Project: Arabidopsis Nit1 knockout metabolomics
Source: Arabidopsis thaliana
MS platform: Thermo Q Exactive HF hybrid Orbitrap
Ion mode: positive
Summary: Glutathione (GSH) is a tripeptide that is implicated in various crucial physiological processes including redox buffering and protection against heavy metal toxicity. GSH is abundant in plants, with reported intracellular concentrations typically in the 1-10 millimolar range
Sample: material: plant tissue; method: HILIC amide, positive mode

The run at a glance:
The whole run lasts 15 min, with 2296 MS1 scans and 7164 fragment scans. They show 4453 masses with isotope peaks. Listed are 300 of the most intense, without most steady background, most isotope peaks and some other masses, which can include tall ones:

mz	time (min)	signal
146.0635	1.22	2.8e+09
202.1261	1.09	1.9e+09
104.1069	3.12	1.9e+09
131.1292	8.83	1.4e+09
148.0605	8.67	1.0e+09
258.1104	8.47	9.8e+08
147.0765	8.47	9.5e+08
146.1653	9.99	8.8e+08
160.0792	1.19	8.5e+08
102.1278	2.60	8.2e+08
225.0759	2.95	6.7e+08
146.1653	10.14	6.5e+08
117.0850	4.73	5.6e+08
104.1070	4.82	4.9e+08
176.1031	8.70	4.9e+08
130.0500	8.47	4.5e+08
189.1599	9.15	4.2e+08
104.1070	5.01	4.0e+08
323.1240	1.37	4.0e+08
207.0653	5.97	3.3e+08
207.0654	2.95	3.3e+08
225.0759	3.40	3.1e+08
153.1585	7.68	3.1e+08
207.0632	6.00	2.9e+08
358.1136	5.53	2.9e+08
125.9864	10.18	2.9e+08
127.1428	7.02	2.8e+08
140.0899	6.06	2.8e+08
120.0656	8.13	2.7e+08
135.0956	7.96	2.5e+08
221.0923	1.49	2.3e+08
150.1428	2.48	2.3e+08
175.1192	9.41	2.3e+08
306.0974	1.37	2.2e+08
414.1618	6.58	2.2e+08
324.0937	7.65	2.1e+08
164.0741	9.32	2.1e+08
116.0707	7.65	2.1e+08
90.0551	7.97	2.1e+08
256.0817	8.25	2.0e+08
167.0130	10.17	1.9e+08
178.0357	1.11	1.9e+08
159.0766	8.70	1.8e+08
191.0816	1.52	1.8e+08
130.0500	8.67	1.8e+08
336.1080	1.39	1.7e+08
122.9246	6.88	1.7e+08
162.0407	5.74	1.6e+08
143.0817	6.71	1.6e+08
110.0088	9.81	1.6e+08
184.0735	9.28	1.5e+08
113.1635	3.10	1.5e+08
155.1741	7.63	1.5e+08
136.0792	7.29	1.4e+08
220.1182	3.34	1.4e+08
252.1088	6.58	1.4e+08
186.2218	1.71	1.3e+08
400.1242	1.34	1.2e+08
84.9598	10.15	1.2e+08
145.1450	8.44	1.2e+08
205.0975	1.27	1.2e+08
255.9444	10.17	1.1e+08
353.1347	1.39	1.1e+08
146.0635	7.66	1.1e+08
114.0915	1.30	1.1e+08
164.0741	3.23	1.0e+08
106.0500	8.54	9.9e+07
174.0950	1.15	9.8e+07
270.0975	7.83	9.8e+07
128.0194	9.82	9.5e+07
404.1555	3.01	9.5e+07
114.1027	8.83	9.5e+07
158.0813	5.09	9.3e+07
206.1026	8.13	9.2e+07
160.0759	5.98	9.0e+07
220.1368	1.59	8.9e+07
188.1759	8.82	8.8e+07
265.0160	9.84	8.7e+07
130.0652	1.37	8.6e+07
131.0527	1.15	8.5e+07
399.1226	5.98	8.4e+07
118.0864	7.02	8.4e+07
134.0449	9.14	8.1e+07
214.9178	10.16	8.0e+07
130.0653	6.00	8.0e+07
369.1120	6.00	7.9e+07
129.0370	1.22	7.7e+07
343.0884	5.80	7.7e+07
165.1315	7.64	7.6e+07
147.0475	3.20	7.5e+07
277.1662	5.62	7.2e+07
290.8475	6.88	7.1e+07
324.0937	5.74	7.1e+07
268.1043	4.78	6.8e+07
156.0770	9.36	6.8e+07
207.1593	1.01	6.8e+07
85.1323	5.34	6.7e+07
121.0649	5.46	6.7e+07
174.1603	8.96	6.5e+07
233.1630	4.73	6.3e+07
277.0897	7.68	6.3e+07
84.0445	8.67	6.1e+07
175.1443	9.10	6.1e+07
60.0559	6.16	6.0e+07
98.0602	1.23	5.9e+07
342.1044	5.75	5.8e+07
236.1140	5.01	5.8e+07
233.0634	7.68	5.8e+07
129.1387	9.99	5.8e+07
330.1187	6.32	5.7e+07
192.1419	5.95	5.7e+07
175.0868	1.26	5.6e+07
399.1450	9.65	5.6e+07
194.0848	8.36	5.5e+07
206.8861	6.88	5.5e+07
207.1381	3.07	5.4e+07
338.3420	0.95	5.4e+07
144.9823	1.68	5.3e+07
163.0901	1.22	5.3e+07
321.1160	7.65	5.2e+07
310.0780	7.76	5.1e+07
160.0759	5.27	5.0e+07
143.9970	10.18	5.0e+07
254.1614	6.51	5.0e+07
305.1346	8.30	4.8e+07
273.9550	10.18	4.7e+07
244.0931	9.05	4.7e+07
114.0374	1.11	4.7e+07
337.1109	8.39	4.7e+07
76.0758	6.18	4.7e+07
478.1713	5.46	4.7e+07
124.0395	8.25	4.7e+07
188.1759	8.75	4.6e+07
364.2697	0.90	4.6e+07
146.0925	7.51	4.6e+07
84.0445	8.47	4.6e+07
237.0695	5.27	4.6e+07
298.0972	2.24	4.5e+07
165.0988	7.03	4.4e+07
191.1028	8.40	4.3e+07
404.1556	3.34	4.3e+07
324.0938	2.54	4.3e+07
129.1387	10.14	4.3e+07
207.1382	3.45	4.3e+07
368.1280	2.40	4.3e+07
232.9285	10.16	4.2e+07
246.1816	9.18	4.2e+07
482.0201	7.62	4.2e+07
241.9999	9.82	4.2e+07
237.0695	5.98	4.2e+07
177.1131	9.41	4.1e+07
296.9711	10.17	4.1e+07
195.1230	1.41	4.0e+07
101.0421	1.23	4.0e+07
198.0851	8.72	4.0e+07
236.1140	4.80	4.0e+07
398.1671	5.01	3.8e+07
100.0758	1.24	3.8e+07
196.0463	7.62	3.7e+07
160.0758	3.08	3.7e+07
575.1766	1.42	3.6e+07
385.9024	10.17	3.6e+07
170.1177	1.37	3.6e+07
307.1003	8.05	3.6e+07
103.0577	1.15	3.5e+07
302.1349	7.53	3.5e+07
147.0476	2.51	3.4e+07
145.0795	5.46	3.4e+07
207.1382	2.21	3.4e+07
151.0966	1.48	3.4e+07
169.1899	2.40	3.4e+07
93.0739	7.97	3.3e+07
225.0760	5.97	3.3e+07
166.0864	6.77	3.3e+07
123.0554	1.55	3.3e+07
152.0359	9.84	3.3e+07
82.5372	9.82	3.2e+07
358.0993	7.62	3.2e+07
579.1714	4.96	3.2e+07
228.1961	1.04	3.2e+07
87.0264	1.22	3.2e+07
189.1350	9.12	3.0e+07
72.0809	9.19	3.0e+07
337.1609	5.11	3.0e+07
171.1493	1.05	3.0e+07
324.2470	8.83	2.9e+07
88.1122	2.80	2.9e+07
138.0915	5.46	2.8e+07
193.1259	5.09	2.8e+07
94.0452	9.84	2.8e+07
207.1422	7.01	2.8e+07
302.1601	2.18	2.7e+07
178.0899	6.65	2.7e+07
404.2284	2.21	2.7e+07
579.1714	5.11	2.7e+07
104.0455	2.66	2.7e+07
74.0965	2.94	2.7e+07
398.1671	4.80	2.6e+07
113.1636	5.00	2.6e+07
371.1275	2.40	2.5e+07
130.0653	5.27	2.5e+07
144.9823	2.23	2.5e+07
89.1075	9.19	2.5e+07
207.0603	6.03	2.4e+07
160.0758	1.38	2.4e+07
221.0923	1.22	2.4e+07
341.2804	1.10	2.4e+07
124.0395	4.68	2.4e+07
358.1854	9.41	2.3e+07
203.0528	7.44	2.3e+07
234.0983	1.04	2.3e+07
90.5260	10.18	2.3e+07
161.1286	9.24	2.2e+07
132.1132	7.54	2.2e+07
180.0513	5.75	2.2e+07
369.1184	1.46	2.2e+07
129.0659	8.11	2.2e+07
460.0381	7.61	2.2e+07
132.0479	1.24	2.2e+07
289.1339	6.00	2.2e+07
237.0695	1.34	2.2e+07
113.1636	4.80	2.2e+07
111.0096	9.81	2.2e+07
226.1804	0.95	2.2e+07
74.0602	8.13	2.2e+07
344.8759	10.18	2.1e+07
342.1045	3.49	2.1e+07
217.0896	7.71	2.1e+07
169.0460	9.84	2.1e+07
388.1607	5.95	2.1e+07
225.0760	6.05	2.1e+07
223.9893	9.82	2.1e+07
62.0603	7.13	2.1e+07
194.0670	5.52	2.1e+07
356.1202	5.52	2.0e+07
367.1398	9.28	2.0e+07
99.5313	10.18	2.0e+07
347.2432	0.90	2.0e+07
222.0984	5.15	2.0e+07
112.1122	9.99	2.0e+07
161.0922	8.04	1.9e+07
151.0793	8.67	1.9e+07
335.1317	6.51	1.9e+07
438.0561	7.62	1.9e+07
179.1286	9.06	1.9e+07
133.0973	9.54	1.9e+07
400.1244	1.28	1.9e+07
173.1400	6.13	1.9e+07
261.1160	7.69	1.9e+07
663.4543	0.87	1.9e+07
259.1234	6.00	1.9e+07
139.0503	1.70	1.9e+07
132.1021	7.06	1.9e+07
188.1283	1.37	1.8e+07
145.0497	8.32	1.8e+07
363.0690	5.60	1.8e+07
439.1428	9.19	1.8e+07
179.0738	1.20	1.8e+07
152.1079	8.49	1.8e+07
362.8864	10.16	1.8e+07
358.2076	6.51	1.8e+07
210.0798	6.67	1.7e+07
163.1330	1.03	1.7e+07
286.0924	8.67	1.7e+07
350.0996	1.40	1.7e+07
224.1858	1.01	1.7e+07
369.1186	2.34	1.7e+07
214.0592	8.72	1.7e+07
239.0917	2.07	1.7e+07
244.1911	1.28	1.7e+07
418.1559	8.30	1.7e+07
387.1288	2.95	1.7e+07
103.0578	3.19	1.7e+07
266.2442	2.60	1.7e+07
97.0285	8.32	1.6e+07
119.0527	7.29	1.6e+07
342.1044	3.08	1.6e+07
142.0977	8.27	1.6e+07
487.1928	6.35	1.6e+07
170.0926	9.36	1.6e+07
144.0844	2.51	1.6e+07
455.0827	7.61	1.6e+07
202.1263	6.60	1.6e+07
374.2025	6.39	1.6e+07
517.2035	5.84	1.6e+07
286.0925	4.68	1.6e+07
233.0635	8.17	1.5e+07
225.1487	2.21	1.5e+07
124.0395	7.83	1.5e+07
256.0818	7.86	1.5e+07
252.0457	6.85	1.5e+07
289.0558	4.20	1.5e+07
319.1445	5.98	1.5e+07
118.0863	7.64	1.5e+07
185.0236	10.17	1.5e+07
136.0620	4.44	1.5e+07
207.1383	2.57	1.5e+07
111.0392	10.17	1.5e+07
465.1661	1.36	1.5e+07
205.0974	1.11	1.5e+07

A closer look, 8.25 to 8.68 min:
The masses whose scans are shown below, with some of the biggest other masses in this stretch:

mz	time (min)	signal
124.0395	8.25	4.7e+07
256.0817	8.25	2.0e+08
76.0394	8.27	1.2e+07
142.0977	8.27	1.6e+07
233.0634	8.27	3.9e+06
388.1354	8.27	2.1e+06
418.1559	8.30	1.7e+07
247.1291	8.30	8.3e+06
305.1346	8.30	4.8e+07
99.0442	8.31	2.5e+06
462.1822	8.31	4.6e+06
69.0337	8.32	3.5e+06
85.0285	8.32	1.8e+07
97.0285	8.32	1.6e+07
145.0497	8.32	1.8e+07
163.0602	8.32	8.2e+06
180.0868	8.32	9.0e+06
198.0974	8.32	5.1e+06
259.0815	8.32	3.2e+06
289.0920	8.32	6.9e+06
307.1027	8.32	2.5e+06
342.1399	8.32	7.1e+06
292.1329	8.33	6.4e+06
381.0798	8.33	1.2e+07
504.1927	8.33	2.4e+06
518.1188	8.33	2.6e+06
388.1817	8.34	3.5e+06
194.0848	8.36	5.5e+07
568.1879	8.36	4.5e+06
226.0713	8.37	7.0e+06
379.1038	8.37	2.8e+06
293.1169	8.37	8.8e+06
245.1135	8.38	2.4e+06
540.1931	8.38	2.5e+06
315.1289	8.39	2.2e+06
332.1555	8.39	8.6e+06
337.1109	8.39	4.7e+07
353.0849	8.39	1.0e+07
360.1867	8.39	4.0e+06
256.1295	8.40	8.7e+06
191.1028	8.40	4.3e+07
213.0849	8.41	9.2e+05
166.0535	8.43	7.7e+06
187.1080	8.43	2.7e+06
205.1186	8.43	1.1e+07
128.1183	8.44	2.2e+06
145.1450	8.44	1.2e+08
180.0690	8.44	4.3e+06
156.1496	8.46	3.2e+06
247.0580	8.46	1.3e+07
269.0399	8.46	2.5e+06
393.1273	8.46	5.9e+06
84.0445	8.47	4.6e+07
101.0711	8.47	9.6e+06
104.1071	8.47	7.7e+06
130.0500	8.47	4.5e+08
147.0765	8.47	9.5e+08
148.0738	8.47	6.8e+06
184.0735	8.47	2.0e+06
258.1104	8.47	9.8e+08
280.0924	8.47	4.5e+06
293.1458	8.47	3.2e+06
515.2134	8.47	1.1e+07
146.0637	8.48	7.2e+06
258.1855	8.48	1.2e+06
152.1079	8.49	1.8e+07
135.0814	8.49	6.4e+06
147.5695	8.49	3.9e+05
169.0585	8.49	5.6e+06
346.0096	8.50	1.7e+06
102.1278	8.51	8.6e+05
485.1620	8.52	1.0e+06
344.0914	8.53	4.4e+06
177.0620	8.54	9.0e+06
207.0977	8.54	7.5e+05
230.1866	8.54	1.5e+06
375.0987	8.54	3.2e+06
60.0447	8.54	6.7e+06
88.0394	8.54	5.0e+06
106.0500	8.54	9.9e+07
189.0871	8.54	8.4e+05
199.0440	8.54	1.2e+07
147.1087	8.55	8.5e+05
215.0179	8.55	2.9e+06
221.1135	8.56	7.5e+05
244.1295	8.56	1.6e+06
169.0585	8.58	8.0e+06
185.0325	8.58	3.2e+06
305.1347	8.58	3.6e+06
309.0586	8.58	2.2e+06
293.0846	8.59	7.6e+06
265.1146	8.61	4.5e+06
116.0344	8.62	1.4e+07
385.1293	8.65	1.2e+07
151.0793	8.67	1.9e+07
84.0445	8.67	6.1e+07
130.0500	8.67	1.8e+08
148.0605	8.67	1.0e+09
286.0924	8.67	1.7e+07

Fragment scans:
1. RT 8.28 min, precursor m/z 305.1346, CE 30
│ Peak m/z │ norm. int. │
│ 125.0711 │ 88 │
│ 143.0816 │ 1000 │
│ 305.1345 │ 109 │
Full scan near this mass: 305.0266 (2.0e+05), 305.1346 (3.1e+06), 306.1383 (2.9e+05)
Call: Ion C12H21N2O7+, likely [M+H]+ of C12H20N2O7; structure open. Confidence 0.99.
Peak formulas, by exact mass:
- 305.1345: C12H21N2O7+ (precursor)
- 143.0816: C6H11N2O2+
- 125.0711: C6H9N2O+

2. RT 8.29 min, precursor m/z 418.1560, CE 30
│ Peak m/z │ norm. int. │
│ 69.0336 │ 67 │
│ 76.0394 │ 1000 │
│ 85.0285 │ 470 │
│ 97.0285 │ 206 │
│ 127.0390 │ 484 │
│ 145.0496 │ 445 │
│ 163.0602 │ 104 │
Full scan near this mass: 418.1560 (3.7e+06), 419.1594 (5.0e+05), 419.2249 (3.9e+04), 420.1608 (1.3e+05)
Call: The ion is C14H28NO13+. Another ion of the same compound would help confirm this. Confidence 0.96.
Peak formulas, by exact mass:
- 163.0602: C6H11O5+
- 145.0496: C6H9O4+
- 127.0390: C6H7O3+
- 97.0285: C5H5O2+
- 85.0285: C4H5O2+
- 76.0394: C2H6NO2+
- 69.0336: C4H5O+

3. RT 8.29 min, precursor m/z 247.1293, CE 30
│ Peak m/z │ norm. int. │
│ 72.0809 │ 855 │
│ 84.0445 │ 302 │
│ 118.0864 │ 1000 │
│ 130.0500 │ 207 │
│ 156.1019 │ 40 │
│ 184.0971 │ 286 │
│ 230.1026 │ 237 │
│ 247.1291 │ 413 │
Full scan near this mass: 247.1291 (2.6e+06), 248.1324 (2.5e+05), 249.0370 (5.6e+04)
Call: [M+H]+ of C10H18N2O5, probably gamma-glutamylvaline, CC(C)C(NC(=O)CCC(N)C(=O)O)C(=O)O. Confidence 0.71. Likely class: Carboxylic acids and derivatives.
Ranked candidates for C10H18N2O5 [M+H]+:
- gamma-glutamylvaline, CC(C)C(NC(=O)CCC(N)C(=O)O)C(=O)O: 71%
- 2-amino-5-[[(1S)-1-carboxybutyl]amino]-5-oxopentanoic acid, CCCC(NC(=O)CCC(N)C(=O)O)C(=O)O: 4%
- something else: 25%
Peak formulas, by exact mass:
- 247.1291: C10H19N2O5+ (precursor)
- 230.1026: C10H16NO5+ (NH3 lost)
- 184.0971: C9H14NO3+ (CH5NO2 lost)
- 156.1019: C8H14NO2+ (C2H5NO3 lost)
- 130.0500: C5H8NO3+ (*C(=O)CCC(N)C(=O)O)
- 118.0864: C5H12NO2+ (*NC(C(=O)O)C(C)C)
- 84.0445: C4H6NO+
- 72.0809: C4H10N+ valine immonium

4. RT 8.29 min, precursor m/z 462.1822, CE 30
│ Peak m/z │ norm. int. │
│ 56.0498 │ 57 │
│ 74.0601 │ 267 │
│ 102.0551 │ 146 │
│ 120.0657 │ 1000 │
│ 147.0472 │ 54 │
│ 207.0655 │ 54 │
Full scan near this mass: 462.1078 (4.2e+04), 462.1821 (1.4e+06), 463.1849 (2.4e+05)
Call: Small ions: 120.0657 C4H10NO3+, 102.0551 C4H8NO2+, 74.0601 C3H8NO+, 56.0498 C3H6N+. Formula candidates: C19H33N3O6PS+ 0.25.

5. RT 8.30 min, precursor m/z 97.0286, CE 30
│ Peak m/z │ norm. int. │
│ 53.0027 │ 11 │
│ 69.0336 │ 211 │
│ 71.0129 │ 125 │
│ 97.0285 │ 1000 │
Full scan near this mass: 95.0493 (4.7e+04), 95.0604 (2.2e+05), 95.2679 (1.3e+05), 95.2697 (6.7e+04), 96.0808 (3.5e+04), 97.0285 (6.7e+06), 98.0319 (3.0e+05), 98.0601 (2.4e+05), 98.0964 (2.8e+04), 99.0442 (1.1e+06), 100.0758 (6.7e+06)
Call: Comes out with scan 2, whose fragments include this mass, so it may be a piece formed before the scan. Going by this scan only: Ion C5H5O2+, likely [M+H]+ of C5H4O2; structure open. Confidence 0.87.
Ranked candidates for C5H4O2 [M+H]+:
- 4-Pyrone, O=c1ccocc1: 7%
- 2,5-dioxabicyclo[4.1.0]hepta-1(6),3-diene, C1=COC2=C(C2)O1: 5%
- something else: 88%
Peak formulas, by exact mass:
- 97.0285: C5H5O2+ (precursor)
- 71.0129: C3H3O2+ (C2H2 lost)
- 69.0336: C4H5O+ (CO lost)
- 53.0027: C3HO+ (C2H4O lost)

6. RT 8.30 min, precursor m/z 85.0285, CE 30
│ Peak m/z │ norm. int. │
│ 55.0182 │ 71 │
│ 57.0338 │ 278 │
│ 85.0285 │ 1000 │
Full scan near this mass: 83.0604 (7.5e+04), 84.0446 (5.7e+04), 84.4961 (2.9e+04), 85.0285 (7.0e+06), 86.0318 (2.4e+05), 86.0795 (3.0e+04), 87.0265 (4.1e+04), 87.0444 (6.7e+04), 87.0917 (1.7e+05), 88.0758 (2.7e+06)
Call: Comes out with scan 2, which has this ion among its fragments, so it may be a piece broken off in the ion source. Going by this scan only: Ion C4H5O2+, likely [M+H]+ of C4H4O2; structure open. Confidence 0.86.
Ranked candidates for C4H6O3 [M+H-H2O]+:
- T-HCA, O=C(O)C=CCO: 11%
- something else: 89%
Peak formulas, by exact mass:
- 85.0285: C4H5O2+ (precursor)
- 57.0338: C3H5O+ (CO lost)
- 55.0182: C3H3O+ (CH2O lost)

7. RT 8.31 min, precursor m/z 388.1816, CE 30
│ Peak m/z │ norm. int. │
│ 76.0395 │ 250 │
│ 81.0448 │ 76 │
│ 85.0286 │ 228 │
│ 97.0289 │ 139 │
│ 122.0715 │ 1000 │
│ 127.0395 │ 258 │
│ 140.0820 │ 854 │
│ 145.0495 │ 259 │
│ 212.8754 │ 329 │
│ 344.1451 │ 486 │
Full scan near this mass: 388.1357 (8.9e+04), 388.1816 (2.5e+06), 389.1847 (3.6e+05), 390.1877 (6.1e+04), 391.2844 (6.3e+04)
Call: Small ions: 145.0495 C6H9O4+, 140.0820 C6H10N3O+, 127.0395 C6H7O3+, 122.0715 C6H8N3+, 97.0289 C5H5O2+, 85.0286 C4H5O2+, 81.0448 C4H5N2+, 76.0395 C2H6NO2+.

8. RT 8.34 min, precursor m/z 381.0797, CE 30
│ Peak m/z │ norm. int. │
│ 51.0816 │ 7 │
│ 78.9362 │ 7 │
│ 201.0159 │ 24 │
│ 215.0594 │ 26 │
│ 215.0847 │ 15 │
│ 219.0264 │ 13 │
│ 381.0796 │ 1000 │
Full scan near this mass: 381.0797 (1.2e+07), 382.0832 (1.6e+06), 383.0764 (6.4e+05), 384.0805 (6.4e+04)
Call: Best ion formula, uncertain: C15H18NaO10+. A better scan would help confirm this.

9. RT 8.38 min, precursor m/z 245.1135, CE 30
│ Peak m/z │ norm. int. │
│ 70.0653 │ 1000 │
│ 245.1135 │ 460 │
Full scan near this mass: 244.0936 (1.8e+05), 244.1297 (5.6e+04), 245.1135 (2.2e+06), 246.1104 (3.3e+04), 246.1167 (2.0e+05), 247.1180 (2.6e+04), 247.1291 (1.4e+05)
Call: [M+H]+ of C10H16N2O5; probably Prolylglutamic acid, O=C(O)CCC(NC(=O)C1CCCN1)C(=O)O or a near isomer. Confidence 0.80. Likely class: Carboxylic acids and derivatives.
Peak formulas, by exact mass:
- 245.1135: C10H17N2O5+ (precursor)
- 70.0653: C4H8N+

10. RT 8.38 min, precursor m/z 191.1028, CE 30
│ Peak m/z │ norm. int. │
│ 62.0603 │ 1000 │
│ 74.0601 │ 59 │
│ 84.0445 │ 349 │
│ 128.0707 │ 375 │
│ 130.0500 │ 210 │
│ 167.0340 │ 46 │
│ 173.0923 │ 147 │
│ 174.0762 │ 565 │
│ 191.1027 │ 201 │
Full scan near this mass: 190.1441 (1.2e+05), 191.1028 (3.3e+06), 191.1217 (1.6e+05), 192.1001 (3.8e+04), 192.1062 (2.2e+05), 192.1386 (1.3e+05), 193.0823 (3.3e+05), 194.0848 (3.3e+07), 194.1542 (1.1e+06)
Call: Tentatively n5-(2-hydroxyethyl)-l-glutamine, NC(CCC(=O)NCCO)C(=O)O (C7H14N2O4, [M+H]+). Confidence 0.65. Likely class: Carboxylic acids and derivatives.
Ranked candidates for C7H14N2O4 [M+H]+:
- n5-(2-hydroxyethyl)-l-glutamine, NC(CCC(=O)NCCO)C(=O)O: 65%
- 2-amino-5-(2-aminoethoxy)-5-oxopentanoic acid, NCCOC(=O)CCC(N)C(=O)O: 12%
- something else: 23%
Peak formulas, by exact mass:
- 191.1027: C7H15N2O4+ (precursor)
- 174.0762: C7H12NO4+ (NH3 lost)
- 173.0923: C7H13N2O3+ (H2O lost)
- 130.0500: C5H8NO3+ (C2H7NO lost)
- 128.0707: C6H10NO2+ (CH5NO2 lost)
- 84.0445: C4H6NO+
- 74.0601: C3H8NO+
- 62.0603: C2H8NO+

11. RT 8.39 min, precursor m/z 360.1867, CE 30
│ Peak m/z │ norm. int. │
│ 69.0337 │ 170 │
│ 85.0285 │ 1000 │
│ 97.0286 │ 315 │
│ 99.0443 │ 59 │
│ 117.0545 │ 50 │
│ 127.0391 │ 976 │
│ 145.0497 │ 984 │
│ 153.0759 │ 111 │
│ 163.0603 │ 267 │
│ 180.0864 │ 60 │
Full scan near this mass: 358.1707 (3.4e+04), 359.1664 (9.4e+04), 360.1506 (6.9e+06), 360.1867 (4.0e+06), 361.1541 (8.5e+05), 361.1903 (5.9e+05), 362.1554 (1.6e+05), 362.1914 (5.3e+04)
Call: Ion C13H30NO10+, likely [M+NH4]+ of C13H26O10; structure open. Confidence 0.86. The spectrum may be mixed.
Peak formulas, by exact mass:
- 180.0864: C6H14NO5+
- 163.0603: C6H11O5+
- 153.0759: C5H13O5+
- 145.0497: C6H9O4+
- 127.0391: C6H7O3+
- 117.0545: C5H9O3+
- 99.0443: C5H7O2+
- 97.0286: C5H5O2+
- 85.0285: C4H5O2+
- 69.0337: C4H5O+

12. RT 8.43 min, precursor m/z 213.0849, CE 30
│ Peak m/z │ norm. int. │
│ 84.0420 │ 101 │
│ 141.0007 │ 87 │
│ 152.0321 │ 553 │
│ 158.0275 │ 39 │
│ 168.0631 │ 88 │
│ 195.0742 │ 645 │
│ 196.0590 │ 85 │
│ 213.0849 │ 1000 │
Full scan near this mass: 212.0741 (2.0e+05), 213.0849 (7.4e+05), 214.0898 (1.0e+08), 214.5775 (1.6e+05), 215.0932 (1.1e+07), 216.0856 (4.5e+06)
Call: Comes out with scan 10, and the two masses fit one molecule, C7H14N2O4, as [M+H]+ there and [M+Na]+ here. Without that clue: Losses from the precursor: NH3 to 196.0590, H2O to 195.0742, CH3NO to 168.0631, C5H7NO3 to 84.0420.

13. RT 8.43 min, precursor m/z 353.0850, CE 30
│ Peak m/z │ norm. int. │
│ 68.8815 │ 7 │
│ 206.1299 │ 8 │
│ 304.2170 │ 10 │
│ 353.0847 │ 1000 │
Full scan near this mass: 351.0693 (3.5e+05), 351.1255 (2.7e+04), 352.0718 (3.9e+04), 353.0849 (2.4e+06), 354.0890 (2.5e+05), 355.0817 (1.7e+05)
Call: The ion is C11H22KO10+. Another ion of the same compound would help confirm this.

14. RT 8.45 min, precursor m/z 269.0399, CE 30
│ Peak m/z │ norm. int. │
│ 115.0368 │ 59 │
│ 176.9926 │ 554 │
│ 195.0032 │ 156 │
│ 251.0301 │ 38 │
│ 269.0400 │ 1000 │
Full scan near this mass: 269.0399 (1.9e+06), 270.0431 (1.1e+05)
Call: Tentatively glycero-3-phospho-(1'-glycerol), O=P(O)(OCC(O)CO)OCC(O)CO (C6H15O8P, [M+Na]+). Confidence 0.51.
Ranked candidates for C6H15O8P [M+Na]+:
- glycero-3-phospho-(1'-glycerol), O=P(O)(OCC(O)CO)OCC(O)CO: 51%
- bis(1,3-dihydroxypropan-2-yl) hydrogen phosphate, O=P(O)(OC(CO)CO)OC(CO)CO: 7%
- O=P(O)(OCC(O)CO)OC(CO)CO: 4%
- something else: 38%
Peak formulas, by exact mass:
- 269.0400: C6H15NaO8P+ (precursor)
- 251.0301: C6H13NaO7P+ (H2O lost)
- 195.0032: C3H9NaO6P+ (C3H6O2 lost)
- 176.9926: C3H7NaO5P+ (C3H8O3 lost)
- 115.0368: C3H8NaO3+

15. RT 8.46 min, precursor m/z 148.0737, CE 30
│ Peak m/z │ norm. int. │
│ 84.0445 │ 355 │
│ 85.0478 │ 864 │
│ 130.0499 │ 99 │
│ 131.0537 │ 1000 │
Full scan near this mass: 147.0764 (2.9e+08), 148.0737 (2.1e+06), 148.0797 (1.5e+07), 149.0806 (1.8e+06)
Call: Small ions: 84.0445 C4H6NO+. Possible markers: 84.0445 (glutamate or glutamine fragment). The spectrum may be mixed.

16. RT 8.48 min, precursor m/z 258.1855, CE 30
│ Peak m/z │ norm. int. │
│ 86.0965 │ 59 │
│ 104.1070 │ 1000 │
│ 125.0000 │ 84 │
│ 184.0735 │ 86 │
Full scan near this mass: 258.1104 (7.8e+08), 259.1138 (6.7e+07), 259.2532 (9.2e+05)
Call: Formula candidates: C17H24NO+ 0.89. Assuming C17H24NO+: assigned product ions: 104.1070 C5H14NO+, 86.0965 C5H12N+. The spectrum may be mixed.

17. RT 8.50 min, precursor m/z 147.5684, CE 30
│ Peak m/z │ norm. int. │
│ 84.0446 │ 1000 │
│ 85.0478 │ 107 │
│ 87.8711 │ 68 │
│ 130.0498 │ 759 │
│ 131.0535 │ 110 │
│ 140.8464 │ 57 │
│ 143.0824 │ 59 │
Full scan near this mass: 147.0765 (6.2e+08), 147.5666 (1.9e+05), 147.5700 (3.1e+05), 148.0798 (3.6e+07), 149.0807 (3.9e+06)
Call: No annotation. The spectrum may be mixed.

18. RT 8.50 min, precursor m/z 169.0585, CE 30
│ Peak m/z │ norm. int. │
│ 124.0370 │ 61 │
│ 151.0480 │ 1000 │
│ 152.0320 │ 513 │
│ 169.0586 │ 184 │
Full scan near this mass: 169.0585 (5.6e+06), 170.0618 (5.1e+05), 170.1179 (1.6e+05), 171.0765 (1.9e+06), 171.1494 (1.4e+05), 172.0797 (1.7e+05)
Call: Glutamine, NC(=O)CCC(N)C(=O)O; C5H10N2O3, [M+Na]+. No standard was run. Confidence 0.94. Likely class: Carboxylic acids and derivatives.
Ranked candidates for C5H10N2O3 [M+Na]+:
- Glutamine, NC(=O)CCC(N)C(=O)O: 94%
- something else: 6%
Peak formulas, by exact mass:
- 169.0586: C5H10N2NaO3+ (precursor)
- 152.0320: C5H7NNaO3+ (NH3 lost)
- 151.0480: C5H8N2NaO2+ (H2O lost)
- 124.0370: C4H7NNaO2+ (CH3NO lost)

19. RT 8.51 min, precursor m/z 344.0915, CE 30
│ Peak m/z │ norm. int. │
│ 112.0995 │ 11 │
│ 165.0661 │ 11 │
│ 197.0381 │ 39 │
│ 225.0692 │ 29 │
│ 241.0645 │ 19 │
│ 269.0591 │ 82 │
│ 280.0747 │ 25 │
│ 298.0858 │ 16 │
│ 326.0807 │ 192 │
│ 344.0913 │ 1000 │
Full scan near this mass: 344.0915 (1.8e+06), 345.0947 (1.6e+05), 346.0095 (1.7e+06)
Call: Best ion formula, uncertain: C13H18N3O6S+. A better scan would help confirm this. Confidence 0.71.
Peak formulas, by exact mass:
- 344.0913: C13H18N3O6S+ (precursor)
- 326.0807: C13H16N3O5S+ (H2O lost)
- 298.0858: C12H16N3O4S+ (CH2O2 lost)
- 280.0747: C12H14N3O3S+ (CH2O2 + H2O lost)
- 269.0591: C11H13N2O4S+ (C2H5NO2 lost)
- 241.0645: C10H13N2O3S+
- 225.0692: C10H13N2O2S+
- 197.0381: C8H9N2O2S+
- 165.0661: C8H9N2O2+

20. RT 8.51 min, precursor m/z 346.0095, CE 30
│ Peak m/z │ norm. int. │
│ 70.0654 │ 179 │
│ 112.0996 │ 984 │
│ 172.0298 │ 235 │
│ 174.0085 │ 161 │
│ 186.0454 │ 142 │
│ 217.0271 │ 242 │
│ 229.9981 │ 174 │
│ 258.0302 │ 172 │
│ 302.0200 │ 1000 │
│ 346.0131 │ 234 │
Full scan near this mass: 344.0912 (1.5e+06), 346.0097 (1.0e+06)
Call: Losses from the precursor: CO2 to 302.0200. Small ions: 70.0654 C4H8N+. Possible markers: 70.0654 (proline immonium).

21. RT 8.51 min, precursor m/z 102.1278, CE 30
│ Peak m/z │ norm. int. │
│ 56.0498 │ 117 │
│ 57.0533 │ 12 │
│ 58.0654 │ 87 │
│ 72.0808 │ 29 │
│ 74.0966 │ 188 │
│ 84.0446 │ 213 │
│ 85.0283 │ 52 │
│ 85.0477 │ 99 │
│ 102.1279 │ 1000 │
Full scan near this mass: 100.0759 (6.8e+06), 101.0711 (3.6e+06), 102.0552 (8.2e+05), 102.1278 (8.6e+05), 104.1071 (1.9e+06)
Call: The ion is C6H16N+.

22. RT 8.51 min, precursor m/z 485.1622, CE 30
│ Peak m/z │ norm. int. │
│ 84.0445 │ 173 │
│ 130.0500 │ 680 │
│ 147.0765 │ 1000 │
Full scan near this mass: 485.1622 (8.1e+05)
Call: Best ion formula, uncertain: C17H29N2O14+. Confidence 0.78. Likely class: Carboxylic acids and derivatives.
Peak formulas, by exact mass:
- 147.0765: C5H11N2O3+
- 130.0500: C5H8NO3+
- 84.0445: C4H6NO+

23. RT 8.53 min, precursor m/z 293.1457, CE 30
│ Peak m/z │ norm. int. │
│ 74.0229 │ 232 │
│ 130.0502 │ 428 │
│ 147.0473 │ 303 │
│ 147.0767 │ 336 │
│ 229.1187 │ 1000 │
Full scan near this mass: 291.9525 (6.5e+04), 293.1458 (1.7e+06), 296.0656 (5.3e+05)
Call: Comes out with scan 18, and the two masses fit one molecule, C5H10N2O3, as [M+Na]+ there and [2M+H]+ here. The ion is then C10H21N4O6+.

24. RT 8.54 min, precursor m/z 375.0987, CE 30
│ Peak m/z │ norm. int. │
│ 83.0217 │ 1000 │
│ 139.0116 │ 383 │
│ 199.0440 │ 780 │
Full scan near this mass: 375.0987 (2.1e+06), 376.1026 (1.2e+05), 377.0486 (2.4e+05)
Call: The ion is C8H16N8NaO8+. Confidence 0.96. Likely class: Carboxylic acids and derivatives.
Peak formulas, by exact mass:
- 199.0440: C4H8N4NaO4+
- 139.0116: C3H4N2NaO3+

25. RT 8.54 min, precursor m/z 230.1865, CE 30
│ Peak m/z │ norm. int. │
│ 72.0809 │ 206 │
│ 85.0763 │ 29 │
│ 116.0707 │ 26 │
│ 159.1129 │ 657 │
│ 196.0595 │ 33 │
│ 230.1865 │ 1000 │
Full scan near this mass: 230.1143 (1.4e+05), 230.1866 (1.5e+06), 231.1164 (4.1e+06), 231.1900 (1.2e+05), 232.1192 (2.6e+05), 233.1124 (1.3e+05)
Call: Best ion formula, uncertain: C11H24N3O2+. Confidence 0.83.
Peak formulas, by exact mass:
- 230.1865: C11H24N3O2+ (precursor)
- 159.1129: C7H15N2O2+ (C4H9N lost)
- 116.0707: C5H10NO2+
- 85.0763: C4H9N2+
- 72.0809: C4H10N+

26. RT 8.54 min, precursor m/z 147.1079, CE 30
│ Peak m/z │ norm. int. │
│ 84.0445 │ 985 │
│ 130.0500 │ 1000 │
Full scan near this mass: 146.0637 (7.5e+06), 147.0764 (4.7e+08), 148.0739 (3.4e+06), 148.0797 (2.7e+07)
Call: Unknown. The spectrum may be mixed.

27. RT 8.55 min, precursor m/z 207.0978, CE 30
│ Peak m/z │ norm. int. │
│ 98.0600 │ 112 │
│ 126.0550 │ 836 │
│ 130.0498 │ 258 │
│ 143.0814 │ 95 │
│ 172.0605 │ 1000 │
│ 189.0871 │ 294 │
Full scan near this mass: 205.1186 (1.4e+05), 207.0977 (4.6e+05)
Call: Ion C7H15N2O5+, likely [M+H]+ of C7H14N2O5; structure open. Confidence 0.79. Likely class: Carboxylic acids and derivatives.
Ranked candidates for C7H14N2O5 [M+H]+:
- NC(=O)CCC(NCC(O)O)C(=O)O (in silico): 11%
- CC(NC(CC(N)=O)C(=O)O)C(O)O: 5%
- 2,6-diamino-4-hydroxyheptanedioic acid, NC(CC(O)CC(N)C(=O)O)C(=O)O: 4%
- NC(O)CNC(CCC(=O)O)C(=O)O (in silico): 3%
- something else: 77%
Peak formulas, by exact mass:
- 189.0871: C7H13N2O4+ (H2O lost)
- 172.0605: C7H10NO4+ (H2O + NH3 lost)
- 143.0814: C6H11N2O2+ (CH2O2 + H2O lost)
- 130.0498: C5H8NO3+ (C2H7NO2 lost)
- 126.0550: C6H8NO2+
- 98.0600: C5H8NO+

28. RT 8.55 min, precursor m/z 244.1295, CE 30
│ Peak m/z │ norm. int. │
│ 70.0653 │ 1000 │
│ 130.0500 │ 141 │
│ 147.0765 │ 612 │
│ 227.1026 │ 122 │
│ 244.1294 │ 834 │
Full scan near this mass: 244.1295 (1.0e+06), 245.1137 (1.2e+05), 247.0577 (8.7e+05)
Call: [M+H]+ of C10H17N3O4; probably Pro-Gln, NC(=O)CCC(NC(=O)C1CCCN1)C(=O)O or a near isomer. Confidence 0.84. Likely class: Carboxylic acids and derivatives.
Peak formulas, by exact mass:
- 244.1294: C10H18N3O4+ (precursor)
- 227.1026: C10H15N2O4+ (NH3 lost)
- 147.0765: C5H11N2O3+ (C5H7NO lost)
- 130.0500: C5H8NO3+
- 70.0653: C4H8N+

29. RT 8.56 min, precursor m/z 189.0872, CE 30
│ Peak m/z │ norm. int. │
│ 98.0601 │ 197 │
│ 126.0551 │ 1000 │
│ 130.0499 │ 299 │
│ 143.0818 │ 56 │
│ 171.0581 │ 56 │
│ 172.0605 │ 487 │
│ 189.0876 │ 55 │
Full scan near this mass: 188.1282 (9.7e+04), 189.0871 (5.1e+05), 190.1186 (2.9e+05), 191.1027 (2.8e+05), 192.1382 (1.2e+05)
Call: Comes out with scan 27, and the two masses fit one molecule, C7H14N2O5, as [M+H]+ there and [M+H-H2O]+ here. That would make the ion C7H13N2O4+.
Ranked candidates for C7H12N2O4 [M+H]+:
- 5-amino-5-oxo-2-(2-oxoethylamino)pentanoic acid, NC(=O)CCC(NCC=O)C(=O)O: 8%
- Aceglutamide, CC(=O)NC(CCC(N)=O)C(=O)O: 3%
- something else: 89%
Peak formulas, by exact mass:
- 189.0876: C7H13N2O4+ (precursor)
- 172.0605: C7H10NO4+ (NH3 lost)
- 143.0818: C6H11N2O2+ (CH2O2 lost)
- 130.0499: C5H8NO3+ (C2H5NO lost)
- 126.0551: C6H8NO2+ (CH5NO2 lost)
- 98.0601: C5H8NO+ (C2H5NO3 lost)

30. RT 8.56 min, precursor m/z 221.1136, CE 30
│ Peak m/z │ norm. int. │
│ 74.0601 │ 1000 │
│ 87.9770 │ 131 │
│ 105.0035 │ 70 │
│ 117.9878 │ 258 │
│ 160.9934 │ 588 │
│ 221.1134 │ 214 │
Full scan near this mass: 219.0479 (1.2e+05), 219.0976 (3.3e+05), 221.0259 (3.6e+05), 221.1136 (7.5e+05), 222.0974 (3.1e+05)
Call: Best ion formula, uncertain: C8H17N2O5+. This spectrum alone may not be enough to confirm it. Confidence 0.81.
Ranked candidates for C8H16N2O5 [M+H]+:
- threonyl-threonine, CC(O)C(N)C(=O)NC(C(=O)O)C(C)O: 46%
- something else: 54%
Peak formulas, by exact mass:
- 221.1134: C8H17N2O5+ (precursor)
- 74.0601: C3H8NO+

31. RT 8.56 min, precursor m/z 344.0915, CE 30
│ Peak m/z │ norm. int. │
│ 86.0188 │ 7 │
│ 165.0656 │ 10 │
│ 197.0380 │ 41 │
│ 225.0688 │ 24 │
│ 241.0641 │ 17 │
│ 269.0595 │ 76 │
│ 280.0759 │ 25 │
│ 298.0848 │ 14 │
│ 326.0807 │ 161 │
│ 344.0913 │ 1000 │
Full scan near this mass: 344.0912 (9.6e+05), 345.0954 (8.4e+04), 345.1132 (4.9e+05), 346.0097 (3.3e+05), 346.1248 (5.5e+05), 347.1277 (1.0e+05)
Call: Best ion formula, uncertain: C13H18N3O6S+. A better scan would help confirm this. Confidence 0.71.
Peak formulas, by exact mass:
- 344.0913: C13H18N3O6S+ (precursor)
- 326.0807: C13H16N3O5S+ (H2O lost)
- 280.0759: C12H14N3O3S+ (CH2O2 + H2O lost)
- 269.0595: C11H13N2O4S+ (C2H5NO2 lost)
- 241.0641: C10H13N2O3S+
- 225.0688: C10H13N2O2S+
- 197.0380: C8H9N2O2S+
- 165.0656: C8H9N2O2+

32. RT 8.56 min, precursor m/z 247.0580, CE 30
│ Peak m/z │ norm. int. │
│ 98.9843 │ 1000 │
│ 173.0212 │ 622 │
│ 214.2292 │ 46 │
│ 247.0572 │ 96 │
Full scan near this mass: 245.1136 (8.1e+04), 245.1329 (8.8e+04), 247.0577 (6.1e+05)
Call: Comes out with scan 14, and the two masses fit one molecule, C6H15O8P, as [M+Na]+ there and [M+H]+ here. [M+H]+ of C6H15O8P, probably glycero-3-phospho-(1'-glycerol), O=P(O)(OCC(O)CO)OCC(O)CO. Confidence 0.72.
Ranked candidates for C6H15O8P [M+H]+:
- glycero-3-phospho-(1'-glycerol), O=P(O)(OCC(O)CO)OCC(O)CO: 72%
- O=P(O)(OCC(O)CO)OC(CO)CO: 4%
- something else: 24%
Peak formulas, by exact mass:
- 247.0572: C6H16O8P+ (precursor)
- 173.0212: C3H10O6P+ (C3H6O2 lost)
- 98.9843: H4O4P+

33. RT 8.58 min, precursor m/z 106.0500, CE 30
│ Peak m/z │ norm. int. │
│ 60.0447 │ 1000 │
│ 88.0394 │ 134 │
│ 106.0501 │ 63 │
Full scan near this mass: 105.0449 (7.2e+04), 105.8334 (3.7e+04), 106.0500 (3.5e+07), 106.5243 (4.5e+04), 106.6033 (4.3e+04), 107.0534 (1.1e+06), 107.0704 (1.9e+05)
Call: SERINE, NC(CO)C(=O)O; C3H7NO3, [M+H]+. No standard was run. Confidence 0.92. Likely class: Carboxylic acids and derivatives.
Ranked candidates for C3H7NO3 [M+H]+:
- SERINE, NC(CO)C(=O)O: 92%
- something else: 8%
Peak formulas, by exact mass:
- 106.0501: C3H8NO3+ (precursor)
- 88.0394: C3H6NO2+ (H2O lost)
- 60.0447: C2H6NO+ (CH2O2 lost)

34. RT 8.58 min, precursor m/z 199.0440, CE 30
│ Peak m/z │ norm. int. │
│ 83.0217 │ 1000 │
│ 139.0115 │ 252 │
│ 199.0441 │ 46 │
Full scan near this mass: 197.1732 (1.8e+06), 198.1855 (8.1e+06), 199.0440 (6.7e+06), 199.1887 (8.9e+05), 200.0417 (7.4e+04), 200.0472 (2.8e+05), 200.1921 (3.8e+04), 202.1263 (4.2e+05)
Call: [M+Na]+ of C4H8N4O4, probably Allantoic acid, NC(=O)NC(NC(N)=O)C(=O)O. Confidence 0.87. Likely class: Carboxylic acids and derivatives.
Ranked candidates for C4H8N4O4 [M+Na]+:
- Allantoic acid, NC(=O)NC(NC(N)=O)C(=O)O: 87%
- something else: 13%
Peak formulas, by exact mass:
- 199.0441: C4H8N4NaO4+ (precursor)
- 139.0115: C3H4N2NaO3+ (CH4N2O lost)

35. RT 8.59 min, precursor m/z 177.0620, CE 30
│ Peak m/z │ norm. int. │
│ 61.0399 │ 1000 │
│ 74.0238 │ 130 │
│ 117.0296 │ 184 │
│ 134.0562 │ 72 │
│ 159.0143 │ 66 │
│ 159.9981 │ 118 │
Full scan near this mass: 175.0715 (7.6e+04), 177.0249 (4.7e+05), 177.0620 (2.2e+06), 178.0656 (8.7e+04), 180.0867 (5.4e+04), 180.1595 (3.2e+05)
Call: Appears at about the same time as scan 34, and the two masses fit one molecule, C4H8N4O4, as [M+Na]+ there and [M+H]+ here. [M+H]+ of C4H8N4O4, probably Allantoic acid, NC(=O)NC(NC(N)=O)C(=O)O. Confidence 0.90. Likely class: Carboxylic acids and derivatives.
Ranked candidates for C4H8N4O4 [M+H]+:
- Allantoic acid, NC(=O)NC(NC(N)=O)C(=O)O: 90%
- something else: 10%
Peak formulas, by exact mass:
- 134.0562: C3H8N3O3+ (HNCO lost)
- 117.0296: C3H5N2O3+ (CH4N2O lost)
- 74.0238: C2H4NO2+

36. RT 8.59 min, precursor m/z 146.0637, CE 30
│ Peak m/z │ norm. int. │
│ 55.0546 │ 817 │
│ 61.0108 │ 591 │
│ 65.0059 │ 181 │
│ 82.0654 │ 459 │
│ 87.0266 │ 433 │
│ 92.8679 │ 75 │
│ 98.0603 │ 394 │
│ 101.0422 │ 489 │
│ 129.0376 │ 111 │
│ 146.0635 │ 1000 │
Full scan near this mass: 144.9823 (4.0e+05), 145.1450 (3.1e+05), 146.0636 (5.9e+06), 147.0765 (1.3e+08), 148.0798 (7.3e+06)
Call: The ion is C6H12NOS+. Confidence 1.00. Likely class: Sulfoxides.
Peak formulas, by exact mass:
- 146.0635: C6H12NOS+ (precursor)
- 129.0376: C6H9OS+ (NH3 lost)
- 101.0422: C5H9S+ (CH3NO lost)
- 98.0603: C5H8NO+ (CH4S lost)
- 87.0266: C4H7S+ (C2H5NO lost)
- 82.0654: C5H8N+ (CH4OS lost)
- 65.0059: CH5OS+ (C5H7N lost)
- 61.0108: C2H5S+ (C4H7NO lost)
- 55.0546: C4H7+ (C2H5NOS lost)

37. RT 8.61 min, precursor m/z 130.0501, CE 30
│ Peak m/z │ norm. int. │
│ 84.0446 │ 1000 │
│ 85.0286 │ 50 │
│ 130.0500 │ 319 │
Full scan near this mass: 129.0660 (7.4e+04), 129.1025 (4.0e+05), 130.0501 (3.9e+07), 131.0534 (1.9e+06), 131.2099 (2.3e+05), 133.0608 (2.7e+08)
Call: The ion is C5H8NO3+. Possibly formed in the source. Confidence 1.00.
Peak formulas, by exact mass:
- 130.0500: C5H8NO3+ (precursor)
- 85.0286: C4H5O2+ (CH3NO lost)
- 84.0446: C4H6NO+ (CH2O2 lost)

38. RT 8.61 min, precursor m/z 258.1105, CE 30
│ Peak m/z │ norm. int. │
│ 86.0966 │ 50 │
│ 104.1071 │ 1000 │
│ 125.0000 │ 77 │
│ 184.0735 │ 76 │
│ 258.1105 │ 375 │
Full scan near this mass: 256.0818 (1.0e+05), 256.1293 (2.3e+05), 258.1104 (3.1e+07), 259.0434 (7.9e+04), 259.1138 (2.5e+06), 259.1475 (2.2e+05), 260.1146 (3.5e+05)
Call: Glycero-3-phosphocholine, C8H21NO6P, [M]+, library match (level 2). SMILES C(C[N+](C)(C)C)OP(=O)(O)OCC(O)CO. Belongs to Lipids and lipid-like molecules > Glycerophospholipids.
Peak formulas, by exact mass:
- 258.1105: C8H21NO6P+ (precursor)
- 184.0735: C5H15NO4P+ (C3H6O2 lost)
- 125.0000: C2H6O4P+
- 104.1071: C5H14NO+
- 86.0966: C5H12N+

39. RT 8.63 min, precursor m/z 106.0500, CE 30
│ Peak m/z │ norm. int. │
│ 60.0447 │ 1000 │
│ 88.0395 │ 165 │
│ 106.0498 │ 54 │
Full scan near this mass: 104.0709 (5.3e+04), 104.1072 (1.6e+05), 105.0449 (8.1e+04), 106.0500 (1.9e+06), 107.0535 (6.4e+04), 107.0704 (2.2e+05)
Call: Tentatively SERINE, NC(CO)C(=O)O (C3H7NO3, [M+H]+). Confidence 0.62. Likely class: Carboxylic acids and derivatives.
Ranked candidates for C3H7NO3 [M+H]+:
- SERINE, NC(CO)C(=O)O: 62%
- something else: 38%
Peak formulas, by exact mass:
- 106.0498: C3H8NO3+ (precursor)
- 88.0395: C3H6NO2+ (H2O lost)
- 60.0447: C2H6NO+ (CH2O2 lost)

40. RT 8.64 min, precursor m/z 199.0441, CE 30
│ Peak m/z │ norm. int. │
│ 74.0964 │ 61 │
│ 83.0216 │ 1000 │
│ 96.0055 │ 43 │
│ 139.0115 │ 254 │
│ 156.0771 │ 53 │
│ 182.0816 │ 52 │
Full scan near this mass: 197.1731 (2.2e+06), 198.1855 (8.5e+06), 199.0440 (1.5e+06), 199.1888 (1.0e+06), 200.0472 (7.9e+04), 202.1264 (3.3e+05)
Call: [M+Na]+ of C4H8N4O4, probably Allantoic acid, NC(=O)NC(NC(N)=O)C(=O)O. Confidence 0.86. Likely class: Carboxylic acids and derivatives.
Ranked candidates for C4H8N4O4 [M+Na]+:
- Allantoic acid, NC(=O)NC(NC(N)=O)C(=O)O: 86%
- something else: 14%
Peak formulas, by exact mass:
- 139.0115: C3H4N2NaO3+ (CH4N2O lost)
- 96.0055: C2H3NNaO2+

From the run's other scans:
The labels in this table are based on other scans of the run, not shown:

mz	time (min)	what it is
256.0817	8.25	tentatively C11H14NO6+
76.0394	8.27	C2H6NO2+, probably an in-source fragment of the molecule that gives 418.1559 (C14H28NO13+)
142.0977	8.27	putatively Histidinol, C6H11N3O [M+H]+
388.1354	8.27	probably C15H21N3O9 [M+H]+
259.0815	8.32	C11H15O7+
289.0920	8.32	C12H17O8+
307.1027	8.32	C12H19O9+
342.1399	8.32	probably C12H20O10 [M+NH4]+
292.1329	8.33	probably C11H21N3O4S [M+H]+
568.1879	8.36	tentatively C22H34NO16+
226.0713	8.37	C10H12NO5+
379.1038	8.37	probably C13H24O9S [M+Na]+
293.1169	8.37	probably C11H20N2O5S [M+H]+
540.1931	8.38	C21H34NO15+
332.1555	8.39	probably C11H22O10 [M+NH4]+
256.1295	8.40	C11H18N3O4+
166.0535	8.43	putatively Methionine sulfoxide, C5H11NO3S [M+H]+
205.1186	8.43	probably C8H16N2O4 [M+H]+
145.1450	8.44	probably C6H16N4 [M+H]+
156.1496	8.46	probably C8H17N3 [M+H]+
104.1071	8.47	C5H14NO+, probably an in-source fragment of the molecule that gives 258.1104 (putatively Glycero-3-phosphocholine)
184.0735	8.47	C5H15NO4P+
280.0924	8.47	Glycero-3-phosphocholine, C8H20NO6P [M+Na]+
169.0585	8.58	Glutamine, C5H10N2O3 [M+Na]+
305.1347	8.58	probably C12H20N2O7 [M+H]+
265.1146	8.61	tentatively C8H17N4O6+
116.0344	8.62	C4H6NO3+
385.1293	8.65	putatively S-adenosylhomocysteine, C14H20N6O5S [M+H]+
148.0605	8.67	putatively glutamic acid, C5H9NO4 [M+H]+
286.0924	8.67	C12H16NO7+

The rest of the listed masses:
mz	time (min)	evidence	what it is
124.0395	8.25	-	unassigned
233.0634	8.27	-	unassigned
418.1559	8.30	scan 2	probably C14H28NO13+
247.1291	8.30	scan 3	likely gamma-glutamylvaline, C10H18N2O5 [M+H]+
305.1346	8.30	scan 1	probably C12H20N2O7 [M+H]+
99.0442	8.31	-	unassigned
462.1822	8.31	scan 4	unassigned
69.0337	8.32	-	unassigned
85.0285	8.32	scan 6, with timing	C4H5O2+, probably an in-source fragment of the molecule that gives 418.1559 (C14H28NO13+)
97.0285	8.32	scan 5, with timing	C5H5O2+, probably an in-source fragment of the molecule that gives 418.1559 (C14H28NO13+)
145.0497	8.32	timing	probably an in-source fragment of the molecule that gives 418.1559 (C14H28NO13+)
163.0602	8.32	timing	probably an in-source fragment of the molecule that gives 418.1559 (C14H28NO13+)
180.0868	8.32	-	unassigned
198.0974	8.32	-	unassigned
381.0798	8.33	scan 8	tentatively C15H18NaO10+
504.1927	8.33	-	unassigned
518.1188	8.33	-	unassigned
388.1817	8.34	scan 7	unassigned
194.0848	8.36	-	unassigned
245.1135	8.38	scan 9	likely Prolylglutamic acid or an isomer, C10H16N2O5 [M+H]+
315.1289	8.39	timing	probably [M+H]+ of the molecule that gives 332.1555 (C11H22O10)
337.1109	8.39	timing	probably [M+Na]+ of the molecule that gives 332.1555 (C11H22O10)
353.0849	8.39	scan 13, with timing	probably [M+K]+ of the molecule that gives 332.1555 (C11H22O10)
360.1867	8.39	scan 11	probably C13H26O10 [M+NH4]+ (the spectrum may be mixed)
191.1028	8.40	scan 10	tentatively n5-(2-hydroxyethyl)-l-glutamine, C7H14N2O4 [M+H]+
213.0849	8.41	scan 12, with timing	probably [M+Na]+ of the molecule that gives 191.1028 (tentatively n5-(2-hydroxyethyl)-l-glutamine)
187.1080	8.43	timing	probably [M+H-H2O]+ of the molecule that gives 205.1186 (C8H16N2O4)
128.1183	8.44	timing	probably [M+H-NH3]+ of the molecule that gives 145.1450 (C6H16N4)
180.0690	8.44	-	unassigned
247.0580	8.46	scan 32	likely glycero-3-phospho-(1'-glycerol), C6H15O8P [M+H]+
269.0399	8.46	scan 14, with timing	probably [M+Na]+ of the molecule that gives 247.0580 (likely glycero-3-phospho-(1'-glycerol))
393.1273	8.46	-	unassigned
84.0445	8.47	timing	probably an in-source fragment of the molecule that gives 130.0500 (C5H8NO3+)
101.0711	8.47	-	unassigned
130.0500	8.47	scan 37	C5H8NO3+
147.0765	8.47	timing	probably [M+H]+ of the molecule that gives 169.0585 (Glutamine)
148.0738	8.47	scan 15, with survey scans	probably an isotope peak of 147.0765
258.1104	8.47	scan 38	putatively Glycero-3-phosphocholine, C8H21NO6P [M]+
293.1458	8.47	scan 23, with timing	probably [2M+H]+ of the molecule that gives 169.0585 (Glutamine)
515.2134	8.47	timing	probably [2M+H]+ of the molecule that gives 280.0924 (Glycero-3-phosphocholine)
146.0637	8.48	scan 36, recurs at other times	C6H12NOS+ (perhaps background, or a peak's tail)
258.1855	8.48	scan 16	unassigned
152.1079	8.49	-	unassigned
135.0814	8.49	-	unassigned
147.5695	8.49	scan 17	unassigned
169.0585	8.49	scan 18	Glutamine, C5H10N2O3 [M+Na]+
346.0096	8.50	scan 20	unassigned
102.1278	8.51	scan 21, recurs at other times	probably C6H16N+ (perhaps background, or a peak's tail)
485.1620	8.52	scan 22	tentatively C17H29N2O14+
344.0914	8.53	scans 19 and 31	tentatively C13H18N3O6S+
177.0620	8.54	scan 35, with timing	probably [M+H]+ of the molecule that gives 199.0440 (likely Allantoic acid)
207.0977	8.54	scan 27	probably C7H14N2O5 [M+H]+
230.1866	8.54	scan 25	tentatively C11H24N3O2+
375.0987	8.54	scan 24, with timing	probably [2M+Na]+ of the molecule that gives 199.0440 (likely Allantoic acid)
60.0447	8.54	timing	probably an in-source fragment of the molecule that gives 106.0500 (SERINE)
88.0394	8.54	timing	probably [M+H-H2O]+ of the molecule that gives 106.0500 (SERINE)
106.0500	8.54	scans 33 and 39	SERINE, C3H7NO3 [M+H]+
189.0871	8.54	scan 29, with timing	probably [M+H-H2O]+ of the molecule that gives 207.0977 (C7H14N2O5)
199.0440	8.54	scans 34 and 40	likely Allantoic acid, C4H8N4O4 [M+Na]+
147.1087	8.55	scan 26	unassigned
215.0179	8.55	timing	probably [M+K]+ of the molecule that gives 199.0440 (likely Allantoic acid)
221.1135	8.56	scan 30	tentatively C8H17N2O5+
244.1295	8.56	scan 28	likely Pro-Gln or an isomer, C10H17N3O4 [M+H]+
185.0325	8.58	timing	probably [M+K]+ of the molecule that gives 169.0585 (Glutamine)
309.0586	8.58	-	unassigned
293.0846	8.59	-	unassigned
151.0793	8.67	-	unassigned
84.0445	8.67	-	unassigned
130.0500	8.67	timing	probably [M+H-H2O]+ of the molecule that gives 148.0605 (putatively glutamic acid)

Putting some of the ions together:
- At 8.39 min, 4 masses probably come from one molecule, C11H22O10: 332.1555 [M+NH4]+, 315.1289 [M+H]+, 337.1109 [M+Na]+ and 353.0849 [M+K]+.
- At 8.40 min, 2 masses probably come from one molecule, tentatively n5-(2-hydroxyethyl)-l-glutamine (C7H14N2O4): 191.1028 [M+H]+ and 213.0849 [M+Na]+.
- At 8.43 min, 2 masses probably come from one molecule, C8H16N2O4: 205.1186 [M+H]+ and 187.1080 [M+H-H2O]+.
- At 8.44 min, 2 masses probably come from one molecule, C6H16N4: 145.1450 [M+H]+ and 128.1183 [M+H-NH3]+.
- At 8.46 min, 2 masses probably come from one molecule, likely glycero-3-phospho-(1'-glycerol) (C6H15O8P): 247.0580 [M+H]+ and 269.0399 [M+Na]+.
- At 8.47 min, 2 masses probably come from one molecule, putatively Glycero-3-phosphocholine (C8H21NO6P): 258.1104 [M]+ and 104.1071 fragment.
- At 8.47 min, 2 masses probably come from one molecule, Glycero-3-phosphocholine (C8H20NO6P): 280.0924 [M+Na]+ and 515.2134 [2M+H]+.
- At 8.49 min, 3 masses probably come from one molecule, Glutamine (C5H10N2O3): 169.0585 [M+Na]+, 147.0765 [M+H]+ and 293.1458 [2M+H]+.
- At 8.54 min, 2 masses probably come from one molecule, C7H14N2O5: 207.0977 [M+H]+ and 189.0871 [M+H-H2O]+.
- At 8.54 min, 3 masses probably come from one molecule, SERINE (C3H7NO3): 106.0500 [M+H]+, 88.0394 [M+H-H2O]+ and 60.0447 fragment.
- At 8.54 min, 4 masses probably come from one molecule, likely Allantoic acid (C4H8N4O4): 199.0440 [M+Na]+, 177.0620 [M+H]+, 215.0179 [M+K]+ and 375.0987 [2M+Na]+.
- At 8.58 min, 2 masses probably come from one molecule, Glutamine (C5H10N2O3): 169.0585 [M+Na]+ and 185.0325 [M+K]+.
- At 8.67 min, 2 masses probably come from one molecule, putatively glutamic acid (C5H9NO4): 148.0605 [M+H]+ and 130.0500 [M+H-H2O]+.